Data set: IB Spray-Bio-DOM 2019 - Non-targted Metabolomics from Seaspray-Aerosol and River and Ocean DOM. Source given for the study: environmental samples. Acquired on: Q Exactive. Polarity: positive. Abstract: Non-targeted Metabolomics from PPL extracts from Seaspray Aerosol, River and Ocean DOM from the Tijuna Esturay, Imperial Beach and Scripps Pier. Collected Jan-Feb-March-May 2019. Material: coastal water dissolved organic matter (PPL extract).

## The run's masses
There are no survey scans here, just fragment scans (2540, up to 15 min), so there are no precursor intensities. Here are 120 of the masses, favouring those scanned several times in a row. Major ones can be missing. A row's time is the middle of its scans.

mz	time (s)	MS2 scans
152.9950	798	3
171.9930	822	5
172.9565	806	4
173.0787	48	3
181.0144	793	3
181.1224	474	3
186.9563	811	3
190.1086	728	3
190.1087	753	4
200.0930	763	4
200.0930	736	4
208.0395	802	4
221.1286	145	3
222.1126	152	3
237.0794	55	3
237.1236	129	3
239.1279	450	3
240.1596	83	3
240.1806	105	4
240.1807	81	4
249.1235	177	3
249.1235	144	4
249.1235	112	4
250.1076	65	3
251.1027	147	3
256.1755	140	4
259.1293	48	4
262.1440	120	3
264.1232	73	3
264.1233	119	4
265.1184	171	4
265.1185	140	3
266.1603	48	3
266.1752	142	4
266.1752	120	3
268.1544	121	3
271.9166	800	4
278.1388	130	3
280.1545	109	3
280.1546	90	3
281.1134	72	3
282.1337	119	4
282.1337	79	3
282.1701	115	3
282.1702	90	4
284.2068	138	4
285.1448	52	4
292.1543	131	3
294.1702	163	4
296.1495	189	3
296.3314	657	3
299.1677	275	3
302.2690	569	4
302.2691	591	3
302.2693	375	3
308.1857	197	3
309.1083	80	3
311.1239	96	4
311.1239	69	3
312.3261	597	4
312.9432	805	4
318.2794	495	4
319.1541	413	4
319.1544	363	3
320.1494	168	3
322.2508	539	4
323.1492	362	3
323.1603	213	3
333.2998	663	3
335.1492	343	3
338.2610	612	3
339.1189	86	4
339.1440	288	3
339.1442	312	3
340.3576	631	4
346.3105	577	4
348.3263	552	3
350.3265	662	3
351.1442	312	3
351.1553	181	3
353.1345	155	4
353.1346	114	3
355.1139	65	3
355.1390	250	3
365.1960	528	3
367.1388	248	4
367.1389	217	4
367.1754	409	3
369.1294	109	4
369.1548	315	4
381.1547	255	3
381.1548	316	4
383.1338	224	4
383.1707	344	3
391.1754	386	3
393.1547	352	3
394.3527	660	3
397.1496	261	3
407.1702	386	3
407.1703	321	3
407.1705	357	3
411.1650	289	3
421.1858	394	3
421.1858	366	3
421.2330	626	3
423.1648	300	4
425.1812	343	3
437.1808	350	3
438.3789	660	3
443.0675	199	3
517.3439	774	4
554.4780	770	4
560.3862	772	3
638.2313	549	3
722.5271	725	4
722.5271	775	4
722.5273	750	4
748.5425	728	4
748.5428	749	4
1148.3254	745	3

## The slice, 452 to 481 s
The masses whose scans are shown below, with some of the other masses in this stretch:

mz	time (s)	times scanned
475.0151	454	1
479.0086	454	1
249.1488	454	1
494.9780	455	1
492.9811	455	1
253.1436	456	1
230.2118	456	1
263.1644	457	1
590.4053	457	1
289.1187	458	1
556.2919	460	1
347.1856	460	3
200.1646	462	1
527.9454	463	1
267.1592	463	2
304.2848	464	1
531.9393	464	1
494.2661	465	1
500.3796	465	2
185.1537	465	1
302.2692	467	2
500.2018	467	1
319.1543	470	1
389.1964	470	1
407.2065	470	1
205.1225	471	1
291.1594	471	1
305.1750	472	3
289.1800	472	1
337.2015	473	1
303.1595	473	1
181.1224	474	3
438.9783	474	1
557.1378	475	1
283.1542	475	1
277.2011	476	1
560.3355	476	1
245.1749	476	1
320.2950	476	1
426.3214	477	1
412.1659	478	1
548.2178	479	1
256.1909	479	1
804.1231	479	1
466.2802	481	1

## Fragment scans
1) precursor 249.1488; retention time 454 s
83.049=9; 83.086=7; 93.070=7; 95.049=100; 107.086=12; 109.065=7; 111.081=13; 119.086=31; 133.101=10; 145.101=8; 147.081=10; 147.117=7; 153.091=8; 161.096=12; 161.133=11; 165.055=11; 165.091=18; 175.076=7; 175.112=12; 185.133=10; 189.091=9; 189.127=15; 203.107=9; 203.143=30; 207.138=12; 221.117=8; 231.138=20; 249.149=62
Likely formula C15H20O3 ([M+H]+, ion C15H21O3+).
Assigned peaks: m/z 83.049 C5H7O+; m/z 83.086 C6H11+; m/z 93.070 C7H9+; m/z 95.049 C6H7O+; m/z 107.086 C8H11+; m/z 109.065 C7H9O+; m/z 111.081 C7H11O+; m/z 119.086 C9H11+; m/z 133.101 C10H13+; m/z 145.101 C11H13+; m/z 147.081 C10H11O+; m/z 147.117 C11H15+; m/z 153.091 C9H13O2+; m/z 161.096 C11H13O+; m/z 161.133 C12H17+; m/z 165.055 C9H9O3+; m/z 165.091 C10H13O2+; m/z 175.076 C11H11O2+; m/z 175.112 C12H15O+; m/z 185.133 C14H17+; m/z 189.091 C12H13O2+; m/z 189.127 C13H17O+; m/z 203.107 C13H15O2+; m/z 203.143 C14H19O+; m/z 207.138 C13H19O2+; m/z 221.117 C13H17O3+; m/z 231.138 C15H19O2+; m/z 249.149 C15H21O3+ precursor

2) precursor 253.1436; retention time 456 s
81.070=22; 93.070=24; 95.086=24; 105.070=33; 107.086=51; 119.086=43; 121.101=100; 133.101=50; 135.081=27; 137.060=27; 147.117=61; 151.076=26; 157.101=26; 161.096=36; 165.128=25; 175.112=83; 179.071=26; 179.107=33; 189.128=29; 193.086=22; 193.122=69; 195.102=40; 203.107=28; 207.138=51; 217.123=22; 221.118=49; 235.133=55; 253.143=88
Likely formula C14H20O4 ([M+H]+, ion C14H21O4+).
Assigned peaks: m/z 81.070 C6H9+; m/z 93.070 C7H9+; m/z 95.086 C7H11+; m/z 105.070 C8H9+; m/z 107.086 C8H11+; m/z 119.086 C9H11+; m/z 121.101 C9H13+; m/z 133.101 C10H13+; m/z 135.081 C9H11O+; m/z 137.060 C8H9O2+; m/z 147.117 C11H15+; m/z 151.076 C9H11O2+; m/z 157.101 C12H13+; m/z 161.096 C11H13O+; m/z 165.128 C11H17O+; m/z 175.112 C12H15O+; m/z 179.071 C10H11O3+; m/z 179.107 C11H15O2+; m/z 189.128 C13H17O+; m/z 193.086 C11H13O3+; m/z 193.122 C12H17O2+; m/z 195.102 C11H15O3+; m/z 203.107 C13H15O2+; m/z 207.138 C13H19O2+; m/z 217.123 C14H17O2+; m/z 221.118 C13H17O3+; m/z 235.133 C14H19O3+; m/z 253.143 C14H21O4+ precursor

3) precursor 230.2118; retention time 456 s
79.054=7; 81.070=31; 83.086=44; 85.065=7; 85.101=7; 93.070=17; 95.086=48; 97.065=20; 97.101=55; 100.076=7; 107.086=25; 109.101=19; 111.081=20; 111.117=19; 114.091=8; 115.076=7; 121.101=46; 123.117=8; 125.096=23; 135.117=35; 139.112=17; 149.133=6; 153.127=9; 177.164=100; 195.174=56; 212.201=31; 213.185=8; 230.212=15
The ion is C13H28NO2+.
Assigned peaks: m/z 79.054 C6H7+; m/z 81.070 C6H9+; m/z 83.086 C6H11+; m/z 85.065 C5H9O+; m/z 85.101 C6H13+; m/z 93.070 C7H9+; m/z 95.086 C7H11+; m/z 97.065 C6H9O+; m/z 97.101 C7H13+; m/z 100.076 C5H10NO+; m/z 107.086 C8H11+; m/z 109.101 C8H13+; m/z 111.081 C7H11O+; m/z 111.117 C8H15+; m/z 114.091 C6H12NO+; m/z 115.076 C6H11O2+; m/z 121.101 C9H13+; m/z 123.117 C9H15+; m/z 125.096 C8H13O+; m/z 135.117 C10H15+; m/z 149.133 C11H17+; m/z 153.127 C10H17O+; m/z 177.164 C13H21+; m/z 195.174 C13H23O+; m/z 212.201 C13H26NO+; m/z 213.185 C13H25O2+; m/z 230.212 C13H28NO2+ precursor

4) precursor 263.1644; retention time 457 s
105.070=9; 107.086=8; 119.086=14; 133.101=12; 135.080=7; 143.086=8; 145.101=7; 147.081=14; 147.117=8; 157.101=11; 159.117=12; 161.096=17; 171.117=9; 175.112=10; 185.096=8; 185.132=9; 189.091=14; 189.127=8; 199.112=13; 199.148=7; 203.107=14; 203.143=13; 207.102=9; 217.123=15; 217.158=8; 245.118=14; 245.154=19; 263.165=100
The ion is C16H23O3+.
Assigned peaks: m/z 105.070 C8H9+; m/z 107.086 C8H11+; m/z 119.086 C9H11+; m/z 133.101 C10H13+; m/z 135.080 C9H11O+; m/z 143.086 C11H11+; m/z 145.101 C11H13+; m/z 147.081 C10H11O+; m/z 147.117 C11H15+; m/z 157.101 C12H13+; m/z 159.117 C12H15+; m/z 161.096 C11H13O+; m/z 171.117 C13H15+; m/z 175.112 C12H15O+; m/z 185.096 C13H13O+; m/z 185.132 C14H17+; m/z 189.091 C12H13O2+; m/z 189.127 C13H17O+; m/z 199.112 C14H15O+; m/z 199.148 C15H19+; m/z 203.107 C13H15O2+; m/z 203.143 C14H19O+; m/z 207.102 C12H15O3+; m/z 217.123 C14H17O2+; m/z 217.158 C15H21O+; m/z 245.154 C16H21O2+; m/z 263.165 C16H23O3+ precursor

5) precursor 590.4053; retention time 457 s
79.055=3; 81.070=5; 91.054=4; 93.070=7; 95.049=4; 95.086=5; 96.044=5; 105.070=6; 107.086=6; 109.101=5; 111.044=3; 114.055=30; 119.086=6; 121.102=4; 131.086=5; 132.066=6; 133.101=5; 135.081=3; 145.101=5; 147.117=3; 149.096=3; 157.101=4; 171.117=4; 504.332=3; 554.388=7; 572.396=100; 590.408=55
The ion is C34H56NO7+.
Assigned peaks: m/z 81.070 C6H9+; m/z 91.054 C7H7+; m/z 93.070 C7H9+; m/z 95.049 C6H7O+; m/z 95.086 C7H11+; m/z 96.044 C5H6NO+; m/z 105.070 C8H9+; m/z 107.086 C8H11+; m/z 109.101 C8H13+; m/z 114.055 C5H8NO2+; m/z 119.086 C9H11+; m/z 121.102 C9H13+; m/z 131.086 C10H11+; m/z 132.066 C5H10NO3+; m/z 133.101 C10H13+; m/z 145.101 C11H13+; m/z 157.101 C12H13+; m/z 572.396 C34H54NO6+; m/z 590.408 C34H56NO7+ precursor

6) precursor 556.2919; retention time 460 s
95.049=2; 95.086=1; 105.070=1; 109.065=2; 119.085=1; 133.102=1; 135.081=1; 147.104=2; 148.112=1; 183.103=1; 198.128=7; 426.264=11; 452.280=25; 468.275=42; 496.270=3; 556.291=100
Ranked ion formulas (unconfirmed): C31H42NO8+ 0.27.

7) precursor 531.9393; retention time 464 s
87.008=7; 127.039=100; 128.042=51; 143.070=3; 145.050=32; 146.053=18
Fragments with one fitting formula: 145.050 C6H9O4+, 127.039 C6H7O3+, 87.008 C3H3O3+.

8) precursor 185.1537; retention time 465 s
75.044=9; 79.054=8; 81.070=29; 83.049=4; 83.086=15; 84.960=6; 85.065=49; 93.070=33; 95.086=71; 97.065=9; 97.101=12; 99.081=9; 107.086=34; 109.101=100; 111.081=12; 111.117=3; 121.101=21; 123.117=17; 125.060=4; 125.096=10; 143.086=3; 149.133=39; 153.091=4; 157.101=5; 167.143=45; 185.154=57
Likely formula C11H20O2 ([M+H]+, ion C11H21O2+).
Assigned peaks: m/z 75.044 C3H7O2+; m/z 79.054 C6H7+; m/z 81.070 C6H9+; m/z 83.086 C6H11+; m/z 85.065 C5H9O+; m/z 93.070 C7H9+; m/z 95.086 C7H11+; m/z 97.065 C6H9O+; m/z 97.101 C7H13+; m/z 99.081 C6H11O+; m/z 107.086 C8H11+; m/z 109.101 C8H13+; m/z 111.081 C7H11O+; m/z 121.101 C9H13+; m/z 123.117 C9H15+; m/z 125.096 C8H13O+; m/z 149.133 C11H17+; m/z 167.143 C11H19O+; m/z 185.154 C11H21O2+ precursor

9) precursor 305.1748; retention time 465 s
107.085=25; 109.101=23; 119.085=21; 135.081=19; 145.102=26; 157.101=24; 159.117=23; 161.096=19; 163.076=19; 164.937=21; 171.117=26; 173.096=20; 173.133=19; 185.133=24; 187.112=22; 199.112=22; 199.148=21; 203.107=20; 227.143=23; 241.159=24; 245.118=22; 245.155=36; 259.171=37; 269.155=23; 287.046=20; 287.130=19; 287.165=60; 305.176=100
The ion is C18H25O4+.
Assigned peaks: m/z 107.085 C8H11+; m/z 109.101 C8H13+; m/z 119.085 C9H11+; m/z 135.081 C9H11O+; m/z 145.102 C11H13+; m/z 157.101 C12H13+; m/z 159.117 C12H15+; m/z 161.096 C11H13O+; m/z 163.076 C10H11O2+; m/z 171.117 C13H15+; m/z 173.096 C12H13O+; m/z 173.133 C13H17+; m/z 185.133 C14H17+; m/z 187.112 C13H15O+; m/z 199.112 C14H15O+; m/z 199.148 C15H19+; m/z 203.107 C13H15O2+; m/z 227.143 C16H19O+; m/z 241.159 C17H21O+; m/z 245.118 C15H17O3+; m/z 245.155 C16H21O2+; m/z 269.155 C18H21O2+; m/z 287.165 C18H23O3+; m/z 305.176 C18H25O4+ precursor

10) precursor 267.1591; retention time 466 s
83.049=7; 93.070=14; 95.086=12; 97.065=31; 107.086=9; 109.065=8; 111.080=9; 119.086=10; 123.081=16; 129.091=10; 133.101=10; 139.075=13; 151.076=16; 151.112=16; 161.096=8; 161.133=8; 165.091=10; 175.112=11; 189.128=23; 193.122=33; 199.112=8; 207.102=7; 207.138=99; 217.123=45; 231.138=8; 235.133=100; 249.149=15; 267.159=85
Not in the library, but it fragments like Methyl jasmonate (CCC=CCC1C(=O)CCC1CC(=O)OC) offset by +42.0106 = +C2H2O. Likely C15H22O4, observed as [M+H]+. The scaffold is a hypothesis.
Assigned peaks: m/z 83.049 C5H7O+; m/z 93.070 C7H9+; m/z 95.086 C7H11+; m/z 97.065 C6H9O+; m/z 107.086 C8H11+; m/z 109.065 C7H9O+; m/z 111.080 C7H11O+; m/z 119.086 C9H11+; m/z 123.081 C8H11O+; m/z 133.101 C10H13+; m/z 139.075 C8H11O2+; m/z 151.076 C9H11O2+; m/z 151.112 C10H15O+; m/z 161.096 C11H13O+; m/z 161.133 C12H17+; m/z 165.091 C10H13O2+; m/z 175.112 C12H15O+; m/z 189.128 C13H17O+; m/z 193.122 C12H17O2+; m/z 207.102 C12H15O3+; m/z 207.138 C13H19O2+; m/z 217.123 C14H17O2+; m/z 231.138 C15H19O2+; m/z 235.133 C14H19O3+; m/z 249.149 C15H21O3+; m/z 267.159 C15H23O4+ precursor

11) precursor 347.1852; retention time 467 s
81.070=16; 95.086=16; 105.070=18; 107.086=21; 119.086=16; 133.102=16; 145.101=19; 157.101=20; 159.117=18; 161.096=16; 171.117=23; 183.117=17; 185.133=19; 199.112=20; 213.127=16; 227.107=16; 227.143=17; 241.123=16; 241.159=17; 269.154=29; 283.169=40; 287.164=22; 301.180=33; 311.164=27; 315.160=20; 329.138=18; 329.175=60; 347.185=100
The ion is C20H27O5+.
Assigned peaks: m/z 81.070 C6H9+; m/z 95.086 C7H11+; m/z 105.070 C8H9+; m/z 107.086 C8H11+; m/z 119.086 C9H11+; m/z 133.102 C10H13+; m/z 145.101 C11H13+; m/z 157.101 C12H13+; m/z 159.117 C12H15+; m/z 161.096 C11H13O+; m/z 171.117 C13H15+; m/z 183.117 C14H15+; m/z 185.133 C14H17+; m/z 199.112 C14H15O+; m/z 213.127 C15H17O+; m/z 227.107 C15H15O2+; m/z 227.143 C16H19O+; m/z 241.123 C16H17O2+; m/z 241.159 C17H21O+; m/z 269.154 C18H21O2+; m/z 283.169 C19H23O2+; m/z 287.164 C18H23O3+; m/z 301.180 C19H25O3+; m/z 311.164 C20H23O3+; m/z 315.160 C19H23O4+; m/z 329.175 C20H25O4+; m/z 347.185 C20H27O5+ precursor

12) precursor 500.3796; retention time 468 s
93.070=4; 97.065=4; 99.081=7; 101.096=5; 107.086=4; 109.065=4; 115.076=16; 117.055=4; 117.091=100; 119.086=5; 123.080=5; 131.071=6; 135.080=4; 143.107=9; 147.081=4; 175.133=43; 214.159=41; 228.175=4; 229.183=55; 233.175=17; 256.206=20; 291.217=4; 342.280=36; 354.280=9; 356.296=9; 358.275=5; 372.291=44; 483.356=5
The ion is C24H54NO9+.
Assigned peaks: m/z 97.065 C6H9O+; m/z 99.081 C6H11O+; m/z 101.096 C6H13O+; m/z 109.065 C7H9O+; m/z 115.076 C6H11O2+; m/z 117.055 C5H9O3+; m/z 117.091 C6H13O2+; m/z 119.086 C9H11+; m/z 123.080 C8H11O+; m/z 131.071 C6H11O3+; m/z 143.107 C8H15O2+; m/z 175.133 C9H19O3+; m/z 214.159 C15H20N+; m/z 228.175 C16H22N+; m/z 229.183 C16H23N+•; m/z 233.175 C12H25O4+; m/z 256.206 C18H26N+

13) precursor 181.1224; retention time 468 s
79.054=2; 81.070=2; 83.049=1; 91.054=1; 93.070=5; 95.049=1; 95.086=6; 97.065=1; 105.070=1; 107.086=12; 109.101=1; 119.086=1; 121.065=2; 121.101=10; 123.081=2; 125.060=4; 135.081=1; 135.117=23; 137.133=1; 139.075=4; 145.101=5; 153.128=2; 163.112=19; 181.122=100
C11H16O2, seen as [M+H]+. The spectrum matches Dihydroactinidiolide, CC1(C)CCCC2(C)OC(=O)C=C12 (MSI level 2).
Assigned peaks: m/z 79.054 C6H7+; m/z 81.070 C6H9+; m/z 91.054 C7H7+; m/z 93.070 C7H9+; m/z 95.086 C7H11+; m/z 97.065 C6H9O+; m/z 105.070 C8H9+; m/z 107.086 C8H11+; m/z 109.101 C8H13+; m/z 119.086 C9H11+; m/z 121.065 C8H9O+; m/z 121.101 C9H13+; m/z 123.081 C8H11O+; m/z 125.060 C7H9O2+; m/z 135.117 C10H15+; m/z 137.133 C10H17+; m/z 139.075 C8H11O2+; m/z 145.101 C11H13+; m/z 153.128 C10H17O+; m/z 163.112 C11H15O+; m/z 181.122 C11H17O2+ precursor

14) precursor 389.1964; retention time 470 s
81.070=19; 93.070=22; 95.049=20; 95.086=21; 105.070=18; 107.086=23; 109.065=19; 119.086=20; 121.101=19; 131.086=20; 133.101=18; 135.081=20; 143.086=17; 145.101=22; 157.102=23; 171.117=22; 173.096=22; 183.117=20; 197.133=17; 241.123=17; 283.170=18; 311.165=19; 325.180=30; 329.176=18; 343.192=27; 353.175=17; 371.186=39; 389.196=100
The ion is C22H29O6+.
Assigned peaks: m/z 81.070 C6H9+; m/z 93.070 C7H9+; m/z 95.049 C6H7O+; m/z 95.086 C7H11+; m/z 105.070 C8H9+; m/z 107.086 C8H11+; m/z 109.065 C7H9O+; m/z 119.086 C9H11+; m/z 121.101 C9H13+; m/z 131.086 C10H11+; m/z 133.101 C10H13+; m/z 135.081 C9H11O+; m/z 143.086 C11H11+; m/z 145.101 C11H13+; m/z 157.102 C12H13+; m/z 171.117 C13H15+; m/z 173.096 C12H13O+; m/z 183.117 C14H15+; m/z 197.133 C15H17+; m/z 241.123 C16H17O2+; m/z 283.170 C19H23O2+; m/z 311.165 C20H23O3+; m/z 325.180 C21H25O3+; m/z 329.176 C20H25O4+; m/z 343.192 C21H27O4+; m/z 353.175 C22H25O4+; m/z 371.186 C22H27O5+; m/z 389.196 C22H29O6+ precursor

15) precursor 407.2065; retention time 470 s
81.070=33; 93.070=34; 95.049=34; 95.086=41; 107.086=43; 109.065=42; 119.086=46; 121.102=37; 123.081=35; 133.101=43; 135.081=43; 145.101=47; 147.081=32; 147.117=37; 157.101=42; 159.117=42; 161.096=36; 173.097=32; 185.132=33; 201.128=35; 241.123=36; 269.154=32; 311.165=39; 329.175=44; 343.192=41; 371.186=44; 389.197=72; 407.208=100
Likely formula C22H30O7 ([M+H]+, ion C22H31O7+).
Assigned peaks: m/z 81.070 C6H9+; m/z 93.070 C7H9+; m/z 95.049 C6H7O+; m/z 95.086 C7H11+; m/z 107.086 C8H11+; m/z 109.065 C7H9O+; m/z 119.086 C9H11+; m/z 121.102 C9H13+; m/z 123.081 C8H11O+; m/z 133.101 C10H13+; m/z 135.081 C9H11O+; m/z 145.101 C11H13+; m/z 147.081 C10H11O+; m/z 147.117 C11H15+; m/z 157.101 C12H13+; m/z 159.117 C12H15+; m/z 161.096 C11H13O+; m/z 173.097 C12H13O+; m/z 185.132 C14H17+; m/z 201.128 C14H17O+; m/z 241.123 C16H17O2+; m/z 269.154 C18H21O2+; m/z 311.165 C20H23O3+; m/z 329.175 C20H25O4+; m/z 343.192 C21H27O4+; m/z 371.186 C22H27O5+; m/z 389.197 C22H29O6+; m/z 407.208 C22H31O7+ precursor

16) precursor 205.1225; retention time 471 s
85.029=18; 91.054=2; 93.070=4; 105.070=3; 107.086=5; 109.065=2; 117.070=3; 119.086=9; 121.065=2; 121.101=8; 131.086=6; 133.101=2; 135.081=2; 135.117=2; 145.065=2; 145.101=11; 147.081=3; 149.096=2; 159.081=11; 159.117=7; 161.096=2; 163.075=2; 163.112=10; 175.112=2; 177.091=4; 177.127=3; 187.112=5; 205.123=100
The ion is C13H17O2+.
Assigned peaks: m/z 85.029 C4H5O2+; m/z 91.054 C7H7+; m/z 93.070 C7H9+; m/z 105.070 C8H9+; m/z 107.086 C8H11+; m/z 109.065 C7H9O+; m/z 117.070 C9H9+; m/z 119.086 C9H11+; m/z 121.065 C8H9O+; m/z 121.101 C9H13+; m/z 131.086 C10H11+; m/z 133.101 C10H13+; m/z 135.081 C9H11O+; m/z 135.117 C10H15+; m/z 145.065 C10H9O+; m/z 145.101 C11H13+; m/z 147.081 C10H11O+; m/z 149.096 C10H13O+; m/z 159.081 C11H11O+; m/z 159.117 C12H15+; m/z 161.096 C11H13O+; m/z 163.075 C10H11O2+; m/z 163.112 C11H15O+; m/z 175.112 C12H15O+; m/z 177.091 C11H13O2+; m/z 177.127 C12H17O+; m/z 187.112 C13H15O+; m/z 205.123 C13H17O2+ precursor

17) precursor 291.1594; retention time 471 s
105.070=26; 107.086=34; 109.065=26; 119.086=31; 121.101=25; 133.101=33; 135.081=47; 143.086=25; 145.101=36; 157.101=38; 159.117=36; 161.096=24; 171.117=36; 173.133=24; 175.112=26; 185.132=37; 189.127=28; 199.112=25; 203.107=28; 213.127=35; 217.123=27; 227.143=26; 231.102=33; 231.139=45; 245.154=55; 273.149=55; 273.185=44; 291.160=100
The ion is C17H23O4+.
Assigned peaks: m/z 105.070 C8H9+; m/z 107.086 C8H11+; m/z 109.065 C7H9O+; m/z 119.086 C9H11+; m/z 121.101 C9H13+; m/z 133.101 C10H13+; m/z 135.081 C9H11O+; m/z 143.086 C11H11+; m/z 145.101 C11H13+; m/z 157.101 C12H13+; m/z 159.117 C12H15+; m/z 161.096 C11H13O+; m/z 171.117 C13H15+; m/z 173.133 C13H17+; m/z 175.112 C12H15O+; m/z 185.132 C14H17+; m/z 189.127 C13H17O+; m/z 199.112 C14H15O+; m/z 203.107 C13H15O2+; m/z 213.127 C15H17O+; m/z 217.123 C14H17O2+; m/z 227.143 C16H19O+; m/z 231.102 C14H15O3+; m/z 231.139 C15H19O2+; m/z 245.154 C16H21O2+; m/z 273.149 C17H21O3+; m/z 291.160 C17H23O4+ precursor

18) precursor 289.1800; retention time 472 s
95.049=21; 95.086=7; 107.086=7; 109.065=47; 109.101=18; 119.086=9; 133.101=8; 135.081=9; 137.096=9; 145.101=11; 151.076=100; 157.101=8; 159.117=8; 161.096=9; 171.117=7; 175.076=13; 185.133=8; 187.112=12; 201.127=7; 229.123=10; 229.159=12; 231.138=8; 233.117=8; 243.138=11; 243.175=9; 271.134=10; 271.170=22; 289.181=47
The ion is C18H25O3+.
Assigned peaks: m/z 95.049 C6H7O+; m/z 95.086 C7H11+; m/z 107.086 C8H11+; m/z 109.065 C7H9O+; m/z 109.101 C8H13+; m/z 119.086 C9H11+; m/z 133.101 C10H13+; m/z 135.081 C9H11O+; m/z 137.096 C9H13O+; m/z 145.101 C11H13+; m/z 151.076 C9H11O2+; m/z 157.101 C12H13+; m/z 159.117 C12H15+; m/z 161.096 C11H13O+; m/z 171.117 C13H15+; m/z 175.076 C11H11O2+; m/z 185.133 C14H17+; m/z 187.112 C13H15O+; m/z 201.127 C14H17O+; m/z 229.123 C15H17O2+; m/z 229.159 C16H21O+; m/z 231.138 C15H19O2+; m/z 233.117 C14H17O3+; m/z 243.138 C16H19O2+; m/z 243.175 C17H23O+; m/z 271.170 C18H23O2+; m/z 289.181 C18H25O3+ precursor

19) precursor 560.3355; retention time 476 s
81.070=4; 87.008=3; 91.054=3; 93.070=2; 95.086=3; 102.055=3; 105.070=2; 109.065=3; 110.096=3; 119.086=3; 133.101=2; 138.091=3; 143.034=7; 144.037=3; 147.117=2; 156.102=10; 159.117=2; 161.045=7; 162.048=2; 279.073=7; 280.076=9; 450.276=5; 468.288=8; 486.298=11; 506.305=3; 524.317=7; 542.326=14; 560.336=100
Neutral losses: H2O to 542.326, 3 H2O to 506.305. Ranked ion formulas (unconfirmed): C28H51NO8P+ 0.90. The first would be C28H50NO8P as [M+H]+. Under C28H51NO8P+: assigned product ions: 542.326 C28H49NO7P+, 486.298 C25H45NO6P+, 468.288 C25H43NO5P+, 450.276 C25H41NO4P+, 161.045 C6H9O5+, 159.117 C12H15+, 156.102 C8H14NO2+, 147.117 C11H15+, 143.034 C6H7O4+, 138.091 C8H12NO+, 133.101 C10H13+, 119.086 C9H11+, 110.096 C7H12N+, 109.065 C7H9O+, 105.070 C8H9+, 102.055 C4H8NO2+, 95.086 C7H11+, 93.070 C7H9+, 91.054 C7H7+, 87.008 C3H3O3+, 81.070 C6H9+.

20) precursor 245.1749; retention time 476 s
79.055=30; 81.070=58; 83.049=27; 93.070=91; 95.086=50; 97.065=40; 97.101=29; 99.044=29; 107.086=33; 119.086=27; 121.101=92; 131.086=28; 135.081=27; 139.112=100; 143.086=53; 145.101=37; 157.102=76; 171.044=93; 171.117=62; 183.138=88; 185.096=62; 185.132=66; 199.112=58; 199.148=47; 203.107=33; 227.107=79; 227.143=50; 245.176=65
Likely formula C13H24O4 ([M+H]+, ion C13H25O4+). This scan alone may not settle the call.
Assigned peaks: m/z 79.055 C6H7+; m/z 81.070 C6H9+; m/z 83.049 C5H7O+; m/z 93.070 C7H9+; m/z 95.086 C7H11+; m/z 97.065 C6H9O+; m/z 97.101 C7H13+; m/z 99.044 C5H7O2+; m/z 107.086 C8H11+; m/z 119.086 C9H11+; m/z 121.101 C9H13+; m/z 131.086 C10H11+; m/z 139.112 C9H15O+; m/z 143.086 C11H11+; m/z 145.101 C11H13+; m/z 157.102 C12H13+; m/z 183.138 C11H19O2+; m/z 245.176 C13H25O4+ precursor

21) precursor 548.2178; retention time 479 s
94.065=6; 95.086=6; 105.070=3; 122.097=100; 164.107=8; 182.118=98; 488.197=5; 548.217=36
Fragments with one fitting formula: 164.107 C10H14NO+, 122.097 C8H12N+, 95.086 C7H11+, 94.065 C6H8N+. Ranked ion formulas (unconfirmed): C20H38NO16+ 0.45; C24H40NO9P2+ 0.39; C33H30N3O5+ 0.11.

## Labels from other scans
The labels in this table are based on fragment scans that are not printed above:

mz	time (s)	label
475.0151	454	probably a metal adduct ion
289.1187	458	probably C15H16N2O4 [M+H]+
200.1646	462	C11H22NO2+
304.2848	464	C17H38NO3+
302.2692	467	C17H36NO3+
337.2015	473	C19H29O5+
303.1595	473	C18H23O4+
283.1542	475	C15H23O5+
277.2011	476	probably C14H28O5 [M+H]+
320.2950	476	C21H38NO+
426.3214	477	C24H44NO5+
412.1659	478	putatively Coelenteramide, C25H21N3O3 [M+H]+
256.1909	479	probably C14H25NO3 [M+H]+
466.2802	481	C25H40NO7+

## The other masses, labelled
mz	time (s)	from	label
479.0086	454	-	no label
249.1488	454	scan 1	probably C15H20O3 [M+H]+
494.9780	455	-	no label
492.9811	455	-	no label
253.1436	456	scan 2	probably C14H20O4 [M+H]+
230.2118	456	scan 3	C13H28NO2+
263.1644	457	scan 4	C16H23O3+
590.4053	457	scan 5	C34H56NO7+
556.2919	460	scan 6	no label
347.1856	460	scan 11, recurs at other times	C20H27O5+ (perhaps background, or a peak's tail)
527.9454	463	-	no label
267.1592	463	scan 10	probably C15H22O4 [M+H]+
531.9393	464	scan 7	no label
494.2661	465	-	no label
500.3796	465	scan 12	C24H54NO9+
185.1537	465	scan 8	probably C11H20O2 [M+H]+
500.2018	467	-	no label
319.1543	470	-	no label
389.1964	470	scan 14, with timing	probably [M+H-H2O]+ of the molecule that gives 407.2065 (C22H30O7)
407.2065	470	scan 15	probably C22H30O7 [M+H]+
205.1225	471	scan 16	C13H17O2+
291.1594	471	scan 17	C17H23O4+
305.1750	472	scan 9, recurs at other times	C18H25O4+ (perhaps background, or a peak's tail)
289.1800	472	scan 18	C18H25O3+
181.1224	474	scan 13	putatively Dihydroactinidiolide, C11H16O2 [M+H]+
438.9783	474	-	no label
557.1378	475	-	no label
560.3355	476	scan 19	no label
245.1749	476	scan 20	probably C13H24O4 [M+H]+
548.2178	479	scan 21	no label
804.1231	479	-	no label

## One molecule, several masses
- At 470 s, 2 masses probably come from one molecule, C22H30O7: 407.2065 [M+H]+ and 389.1964 [M+H-H2O]+.